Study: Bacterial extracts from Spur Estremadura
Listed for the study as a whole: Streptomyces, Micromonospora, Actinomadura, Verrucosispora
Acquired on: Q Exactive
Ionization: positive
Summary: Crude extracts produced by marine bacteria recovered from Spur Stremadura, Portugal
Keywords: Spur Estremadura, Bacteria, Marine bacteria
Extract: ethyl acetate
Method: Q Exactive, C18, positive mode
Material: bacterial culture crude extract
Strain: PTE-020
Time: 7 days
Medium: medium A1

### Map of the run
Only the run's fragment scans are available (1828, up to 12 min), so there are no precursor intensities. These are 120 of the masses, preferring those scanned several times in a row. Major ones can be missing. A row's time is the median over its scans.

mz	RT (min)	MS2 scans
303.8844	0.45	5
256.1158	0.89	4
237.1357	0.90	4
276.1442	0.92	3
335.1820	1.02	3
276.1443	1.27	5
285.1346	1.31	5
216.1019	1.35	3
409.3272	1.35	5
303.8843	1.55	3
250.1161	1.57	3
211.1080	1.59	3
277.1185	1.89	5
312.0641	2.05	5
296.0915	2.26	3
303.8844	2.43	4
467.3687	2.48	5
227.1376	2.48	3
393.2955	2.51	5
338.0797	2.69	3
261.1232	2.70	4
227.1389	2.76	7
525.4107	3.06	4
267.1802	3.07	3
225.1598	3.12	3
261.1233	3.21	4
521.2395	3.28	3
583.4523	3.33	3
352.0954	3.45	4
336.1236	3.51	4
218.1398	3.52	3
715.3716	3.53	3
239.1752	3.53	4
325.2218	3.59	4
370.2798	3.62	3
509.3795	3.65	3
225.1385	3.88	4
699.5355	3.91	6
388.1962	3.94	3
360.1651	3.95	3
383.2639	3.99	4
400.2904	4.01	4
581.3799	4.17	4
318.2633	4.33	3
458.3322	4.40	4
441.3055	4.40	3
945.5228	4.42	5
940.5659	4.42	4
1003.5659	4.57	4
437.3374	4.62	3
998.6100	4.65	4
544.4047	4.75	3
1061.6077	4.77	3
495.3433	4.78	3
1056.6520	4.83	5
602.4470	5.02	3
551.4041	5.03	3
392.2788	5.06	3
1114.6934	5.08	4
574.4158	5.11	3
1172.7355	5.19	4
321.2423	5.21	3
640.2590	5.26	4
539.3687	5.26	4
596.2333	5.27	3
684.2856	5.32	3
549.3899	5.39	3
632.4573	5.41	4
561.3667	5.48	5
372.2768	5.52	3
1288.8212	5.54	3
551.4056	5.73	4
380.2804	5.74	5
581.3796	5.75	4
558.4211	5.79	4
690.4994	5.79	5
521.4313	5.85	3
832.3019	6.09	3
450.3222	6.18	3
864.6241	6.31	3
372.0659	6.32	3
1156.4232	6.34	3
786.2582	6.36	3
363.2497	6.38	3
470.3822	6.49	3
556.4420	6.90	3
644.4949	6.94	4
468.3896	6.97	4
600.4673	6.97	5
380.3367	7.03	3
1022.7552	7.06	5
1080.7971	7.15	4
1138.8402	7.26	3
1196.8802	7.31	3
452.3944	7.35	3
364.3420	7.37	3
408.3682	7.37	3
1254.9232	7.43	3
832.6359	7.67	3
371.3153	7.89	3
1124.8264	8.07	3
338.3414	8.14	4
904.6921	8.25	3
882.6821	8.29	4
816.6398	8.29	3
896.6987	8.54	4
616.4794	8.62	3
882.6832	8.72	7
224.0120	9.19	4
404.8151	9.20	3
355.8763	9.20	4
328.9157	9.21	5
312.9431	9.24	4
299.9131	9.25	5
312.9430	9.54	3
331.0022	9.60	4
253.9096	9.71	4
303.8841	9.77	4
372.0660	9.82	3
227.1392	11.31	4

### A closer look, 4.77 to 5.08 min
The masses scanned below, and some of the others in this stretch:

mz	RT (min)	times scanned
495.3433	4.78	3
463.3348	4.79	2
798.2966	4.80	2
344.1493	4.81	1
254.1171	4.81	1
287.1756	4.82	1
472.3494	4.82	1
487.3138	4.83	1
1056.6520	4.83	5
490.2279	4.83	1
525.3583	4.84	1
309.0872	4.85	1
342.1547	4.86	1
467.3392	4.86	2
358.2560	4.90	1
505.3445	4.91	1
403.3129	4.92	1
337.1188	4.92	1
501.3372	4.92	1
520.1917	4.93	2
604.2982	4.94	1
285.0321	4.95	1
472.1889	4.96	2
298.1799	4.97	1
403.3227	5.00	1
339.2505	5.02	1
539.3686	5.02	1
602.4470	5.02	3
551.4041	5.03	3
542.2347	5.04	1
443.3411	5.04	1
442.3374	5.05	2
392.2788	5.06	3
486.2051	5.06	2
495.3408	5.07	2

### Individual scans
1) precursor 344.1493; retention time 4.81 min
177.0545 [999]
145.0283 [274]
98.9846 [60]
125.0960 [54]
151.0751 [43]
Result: Formula C19H21NO5, ion [M+H]+. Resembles n-feruloyl-3-methoxytyramine (COc1cc(C=CC(O)=NCCc2ccc(O)c(OC)c2)ccc1O) but not peak for peak; possibly an isomer.
Annotated peaks:
145.0283 C9H5O2+
151.0751 C9H11O2+
177.0545 C10H9O3+

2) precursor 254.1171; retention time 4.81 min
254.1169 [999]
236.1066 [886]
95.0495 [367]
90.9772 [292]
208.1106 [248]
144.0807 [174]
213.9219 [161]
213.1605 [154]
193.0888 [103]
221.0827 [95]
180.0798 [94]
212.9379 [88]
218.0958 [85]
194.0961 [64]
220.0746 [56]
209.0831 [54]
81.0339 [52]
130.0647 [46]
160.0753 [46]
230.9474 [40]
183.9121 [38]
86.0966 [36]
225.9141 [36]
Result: Composition C16H16NO2+; not identified further. Estimated probability 0.98.
Annotated peaks:
81.0339 C5H5O+
95.0495 C6H7O+
130.0647 C9H8N+
144.0807 C10H10N+
160.0753 C10H10NO+
180.0798 C13H10N+
193.0888 C14H11N+•
194.0961 C14H12N+
218.0958 C16H12N+
220.0746 C15H10NO+
221.0827 C15H11NO+•
236.1066 C16H14NO+
254.1169 C16H16NO2+ precursor

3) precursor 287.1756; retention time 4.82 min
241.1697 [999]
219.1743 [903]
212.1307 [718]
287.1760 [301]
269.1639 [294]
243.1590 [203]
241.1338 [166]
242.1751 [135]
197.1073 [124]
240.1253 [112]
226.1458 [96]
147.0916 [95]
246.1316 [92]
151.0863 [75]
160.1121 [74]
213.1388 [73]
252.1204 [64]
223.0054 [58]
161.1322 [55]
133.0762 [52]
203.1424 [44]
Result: Likely formula C17H22N2O2 ([M+H]+, ion C17H23N2O2+). Estimated probability 0.72.
Annotated peaks:
133.0762 C8H9N2+
147.0916 C9H11N2+
151.0863 C8H11N2O+
160.1121 C11H14N+
161.1322 C12H17+
197.1073 C13H13N2+
203.1424 C14H19O+
212.1307 C14H16N2+•
213.1388 C14H17N2+
219.1743 C15H23O+
240.1253 C15H16N2O+•
241.1338 C15H17N2O+
241.1697 C16H21N2+
269.1639 C17H21N2O+
287.1760 C17H23N2O2+ precursor

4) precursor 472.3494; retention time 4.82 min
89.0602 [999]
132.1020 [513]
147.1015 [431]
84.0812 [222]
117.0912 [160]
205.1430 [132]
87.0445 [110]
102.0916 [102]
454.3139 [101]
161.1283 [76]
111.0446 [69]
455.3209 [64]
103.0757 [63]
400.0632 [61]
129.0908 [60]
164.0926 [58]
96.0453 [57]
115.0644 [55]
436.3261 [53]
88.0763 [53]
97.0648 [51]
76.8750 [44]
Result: By mass alone: 132.1020 C6H14NO2+, 117.0912 C6H13O2+, 111.0446 C6H7O2+, 103.0757 C5H11O2+, 102.0916 C5H12NO+, 97.0648 C6H9O+, 89.0602 C4H9O2+, 88.0763 C4H10NO+, 87.0445 C4H7O2+, 84.0812 C5H10N+. Possible markers: 89.0602 (polyethylene glycol unit), 84.0812 (lysine or pipecolate immonium).

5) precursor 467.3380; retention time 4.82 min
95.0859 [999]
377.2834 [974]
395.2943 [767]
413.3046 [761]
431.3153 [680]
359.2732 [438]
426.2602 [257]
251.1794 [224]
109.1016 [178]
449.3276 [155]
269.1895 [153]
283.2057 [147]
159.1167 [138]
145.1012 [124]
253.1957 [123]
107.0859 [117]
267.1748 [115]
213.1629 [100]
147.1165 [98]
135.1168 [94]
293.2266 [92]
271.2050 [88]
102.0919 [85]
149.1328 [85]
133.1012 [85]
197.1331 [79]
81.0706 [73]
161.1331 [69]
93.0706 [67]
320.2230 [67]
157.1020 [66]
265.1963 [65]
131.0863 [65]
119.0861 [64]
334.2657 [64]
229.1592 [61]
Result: Likely formula C27H46O6 ([M+H]+, ion C27H47O6+). Estimated probability 0.80.
Annotated peaks:
81.0706 C6H9+
93.0706 C7H9+
95.0859 C7H11+
107.0859 C8H11+
109.1016 C8H13+
119.0861 C9H11+
131.0863 C10H11+
133.1012 C10H13+
135.1168 C10H15+
145.1012 C11H13+
147.1165 C11H15+
149.1328 C11H17+
157.1020 C12H13+
159.1167 C12H15+
161.1331 C12H17+
197.1331 C15H17+
213.1629 C16H21+
229.1592 C16H21O+
251.1794 C19H23+
253.1957 C19H25+
377.2834 C27H37O+
395.2943 C27H39O2+
413.3046 C27H41O3+
431.3153 C27H43O4+
449.3276 C27H45O5+

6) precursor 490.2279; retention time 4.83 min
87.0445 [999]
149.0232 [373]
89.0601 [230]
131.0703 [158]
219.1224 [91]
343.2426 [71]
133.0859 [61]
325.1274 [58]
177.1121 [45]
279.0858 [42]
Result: Likely formula C22H32O11 ([M+NH4]+, ion C22H36NO11+). Estimated probability 0.97.
Annotated peaks:
87.0445 C4H7O2+
89.0601 C4H9O2+
131.0703 C6H11O3+
133.0859 C6H13O3+
149.0232 C8H5O3+
177.1121 C8H17O4+
219.1224 C10H19O5+
325.1274 C16H21O7+

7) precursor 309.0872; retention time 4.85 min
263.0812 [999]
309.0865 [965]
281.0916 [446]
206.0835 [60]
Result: [M+H]+ of C17H12N2O4, probably Flazin, O=C(O)c1cc2c([nH]c3ccccc32)c(-c2ccc(CO)o2)n1. Estimated probability 0.76.
Annotated peaks:
263.0812 C16H11N2O2+
281.0916 C16H13N2O3+
309.0865 C17H13N2O4+ precursor
Chance of each structure for C17H12N2O4 [M+H]+:
Flazin, O=C(O)c1cc2c([nH]c3ccccc32)c(-c2ccc(CO)o2)n1, p=76%
other, p=24%

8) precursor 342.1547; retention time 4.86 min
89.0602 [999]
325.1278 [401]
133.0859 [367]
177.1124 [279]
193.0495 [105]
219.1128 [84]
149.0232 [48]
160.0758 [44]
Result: Likely formula C16H20O7 ([M+NH4]+, ion C16H24NO7+). Estimated probability 0.96.
Annotated peaks:
89.0602 C4H9O2+
133.0859 C6H13O3+
149.0232 C8H5O3+
160.0758 C10H10NO+
177.1124 C8H17O4+
193.0495 C10H9O4+
325.1278 C16H21O7+
Chance of each structure for C16H20O7 [M+NH4]+:
O=C1OCCOCCOCCOCCOC(=O)c2cccc1c2, p=25%
O=C1OCCOCCOCCOCCOC(=O)c2ccccc21, p=24%
other, p=51%

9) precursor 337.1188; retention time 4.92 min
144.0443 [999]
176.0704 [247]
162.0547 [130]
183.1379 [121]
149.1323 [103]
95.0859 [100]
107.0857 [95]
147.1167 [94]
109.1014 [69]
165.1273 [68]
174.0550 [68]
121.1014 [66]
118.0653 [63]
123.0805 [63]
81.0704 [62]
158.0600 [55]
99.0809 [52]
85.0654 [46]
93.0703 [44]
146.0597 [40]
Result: Best ion formula, uncertain: C19H17N2O4+. Estimated probability 0.57.
Annotated peaks:
81.0704 C6H9+
85.0654 C5H9O+
93.0703 C7H9+
95.0859 C7H11+
107.0857 C8H11+
118.0653 C8H8N+
123.0805 C8H11O+
144.0443 C9H6NO+
146.0597 C9H8NO+
158.0600 C10H8NO+
162.0547 C9H8NO2+
174.0550 C10H8NO2+
176.0704 C10H10NO2+

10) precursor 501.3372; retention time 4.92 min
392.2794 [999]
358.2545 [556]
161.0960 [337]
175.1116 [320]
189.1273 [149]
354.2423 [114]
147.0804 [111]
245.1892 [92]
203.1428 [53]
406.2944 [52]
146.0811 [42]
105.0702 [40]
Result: Tentative formulas, best first: C26H49N2O5S+ 0.14.

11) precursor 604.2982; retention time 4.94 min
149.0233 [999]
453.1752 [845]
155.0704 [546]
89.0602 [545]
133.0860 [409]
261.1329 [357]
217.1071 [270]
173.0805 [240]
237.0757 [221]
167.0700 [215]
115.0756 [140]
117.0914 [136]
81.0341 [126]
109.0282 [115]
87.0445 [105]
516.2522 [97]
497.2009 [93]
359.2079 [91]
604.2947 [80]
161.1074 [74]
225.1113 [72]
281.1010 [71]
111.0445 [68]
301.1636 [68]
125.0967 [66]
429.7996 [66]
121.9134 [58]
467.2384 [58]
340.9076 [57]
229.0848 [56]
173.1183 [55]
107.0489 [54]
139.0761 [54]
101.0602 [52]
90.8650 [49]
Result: Likely formula C28H42O13 ([M+NH4]+, ion C28H46NO13+). Estimated probability 0.88.
Annotated peaks:
81.0341 C5H5O+
87.0445 C4H7O2+
89.0602 C4H9O2+
101.0602 C5H9O2+
107.0489 C7H7O+
109.0282 C6H5O2+
111.0445 C6H7O2+
115.0756 C6H11O2+
117.0914 C6H13O2+
125.0967 C8H13O+
133.0860 C6H13O3+
139.0761 C8H11O2+
149.0233 C8H5O3+
155.0704 C8H11O3+
167.0700 C9H11O3+
173.0805 C8H13O4+
217.1071 C10H17O5+
225.1113 C12H17O4+
229.0848 C14H13O3+
237.0757 C12H13O5+
261.1329 C12H21O6+
281.1010 C14H17O6+
301.1636 C15H25O6+
359.2079 C18H31O7+
604.2947 C28H46NO13+ precursor

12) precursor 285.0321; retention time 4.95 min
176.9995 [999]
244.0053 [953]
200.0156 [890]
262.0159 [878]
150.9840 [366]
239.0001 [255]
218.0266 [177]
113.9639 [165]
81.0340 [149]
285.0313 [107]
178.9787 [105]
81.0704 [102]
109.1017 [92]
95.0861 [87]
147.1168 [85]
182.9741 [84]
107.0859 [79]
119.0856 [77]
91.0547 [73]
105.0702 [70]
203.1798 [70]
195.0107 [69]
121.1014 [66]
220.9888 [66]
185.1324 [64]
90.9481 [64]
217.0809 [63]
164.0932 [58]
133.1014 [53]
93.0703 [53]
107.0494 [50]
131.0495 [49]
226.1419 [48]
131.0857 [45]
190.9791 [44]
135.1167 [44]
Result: By mass alone: 81.0704 C6H9+, 81.0340 C5H5O+.

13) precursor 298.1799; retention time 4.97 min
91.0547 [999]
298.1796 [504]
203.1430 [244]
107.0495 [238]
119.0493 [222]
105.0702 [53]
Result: Composition C19H24NO2+; not identified further. Estimated probability 0.98.
Annotated peaks:
91.0547 C7H7+
105.0702 C8H9+
107.0495 C7H7O+
119.0493 C8H7O+
203.1430 C14H19O+
298.1796 C19H24NO2+ precursor

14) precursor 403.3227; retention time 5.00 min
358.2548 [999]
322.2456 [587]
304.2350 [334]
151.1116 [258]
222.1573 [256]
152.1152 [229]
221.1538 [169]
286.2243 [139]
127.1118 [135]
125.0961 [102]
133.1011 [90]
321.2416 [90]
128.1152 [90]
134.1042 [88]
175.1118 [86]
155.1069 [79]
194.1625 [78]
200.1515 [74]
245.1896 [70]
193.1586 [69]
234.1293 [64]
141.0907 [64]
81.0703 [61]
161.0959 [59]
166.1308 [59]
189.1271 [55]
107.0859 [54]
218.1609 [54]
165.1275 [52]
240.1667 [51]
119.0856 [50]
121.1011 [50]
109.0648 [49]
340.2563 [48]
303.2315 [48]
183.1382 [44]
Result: By mass alone: 165.1275 C11H17O+, 155.1069 C9H15O2+, 133.1011 C10H13+, 127.1118 C8H15O+, 125.0961 C8H13O+, 121.1011 C9H13+, 119.0856 C9H11+, 107.0859 C8H11+, 81.0703 C6H9+.

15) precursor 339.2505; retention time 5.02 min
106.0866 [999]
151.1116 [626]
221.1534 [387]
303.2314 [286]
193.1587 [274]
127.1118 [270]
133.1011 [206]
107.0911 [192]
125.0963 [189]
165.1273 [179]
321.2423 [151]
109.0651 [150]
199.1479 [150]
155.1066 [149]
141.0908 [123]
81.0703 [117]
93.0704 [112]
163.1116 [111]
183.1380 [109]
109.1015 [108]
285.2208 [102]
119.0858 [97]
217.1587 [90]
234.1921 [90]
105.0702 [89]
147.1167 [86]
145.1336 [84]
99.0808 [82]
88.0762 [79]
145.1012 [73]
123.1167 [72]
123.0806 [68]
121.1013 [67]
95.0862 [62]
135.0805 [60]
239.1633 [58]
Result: By mass alone: 145.1336 C7H17N2O+, 135.0805 C9H11O+, 133.1011 C10H13+, 127.1118 C8H15O+, 125.0963 C8H13O+, 123.1167 C9H15+, 123.0806 C8H11O+, 121.1013 C9H13+, 119.0858 C9H11+, 109.1015 C8H13+, 109.0651 C7H9O+, 106.0866 C4H12NO2+, 105.0702 C8H9+, 99.0808 C6H11O+, 95.0862 C7H11+, 93.0704 C7H9+, 88.0762 C4H10NO+, 81.0703 C6H9+. Tentative formulas, best first: C16H31N6O2+ 0.13.

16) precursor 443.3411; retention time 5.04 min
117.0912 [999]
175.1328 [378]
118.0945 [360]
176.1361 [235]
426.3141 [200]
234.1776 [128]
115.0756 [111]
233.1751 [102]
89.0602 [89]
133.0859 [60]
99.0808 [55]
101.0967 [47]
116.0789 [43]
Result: Tentatively PPG (7), CC(O)COC(C)COC(C)COC(C)COC(C)COC(C)COC(C)CO (C21H44O8, [M+NH4]+). The selected precursor is its M+1 isotope peak. Estimated probability 0.66.

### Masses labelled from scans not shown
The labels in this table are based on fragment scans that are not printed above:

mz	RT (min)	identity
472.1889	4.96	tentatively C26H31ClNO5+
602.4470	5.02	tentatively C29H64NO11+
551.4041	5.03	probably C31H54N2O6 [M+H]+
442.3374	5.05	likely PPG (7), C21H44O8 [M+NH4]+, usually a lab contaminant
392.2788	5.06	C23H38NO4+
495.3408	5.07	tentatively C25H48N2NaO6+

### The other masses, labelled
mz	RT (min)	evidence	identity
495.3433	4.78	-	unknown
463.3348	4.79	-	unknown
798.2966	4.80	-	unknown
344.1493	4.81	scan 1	tentatively n-feruloyl-3-methoxytyramine or an isomer, C19H21NO5 [M+H]+
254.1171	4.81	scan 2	C16H16NO2+
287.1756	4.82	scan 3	probably C17H22N2O2 [M+H]+
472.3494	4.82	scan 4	unknown
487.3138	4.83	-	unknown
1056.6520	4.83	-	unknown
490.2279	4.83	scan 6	probably C22H32O11 [M+NH4]+
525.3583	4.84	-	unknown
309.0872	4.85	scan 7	likely Flazin, C17H12N2O4 [M+H]+
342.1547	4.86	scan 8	probably C16H20O7 [M+NH4]+
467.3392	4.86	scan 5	probably C27H46O6 [M+H]+
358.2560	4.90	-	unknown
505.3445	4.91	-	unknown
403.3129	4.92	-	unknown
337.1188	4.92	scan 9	tentatively C19H17N2O4+
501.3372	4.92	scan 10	unknown
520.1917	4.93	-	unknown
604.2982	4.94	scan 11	probably C28H42O13 [M+NH4]+
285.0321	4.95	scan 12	unknown
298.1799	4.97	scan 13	C19H24NO2+
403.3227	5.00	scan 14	unknown
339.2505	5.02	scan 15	unknown
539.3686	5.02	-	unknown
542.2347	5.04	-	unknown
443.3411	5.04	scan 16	perhaps an isotope peak of C21H48NO8+
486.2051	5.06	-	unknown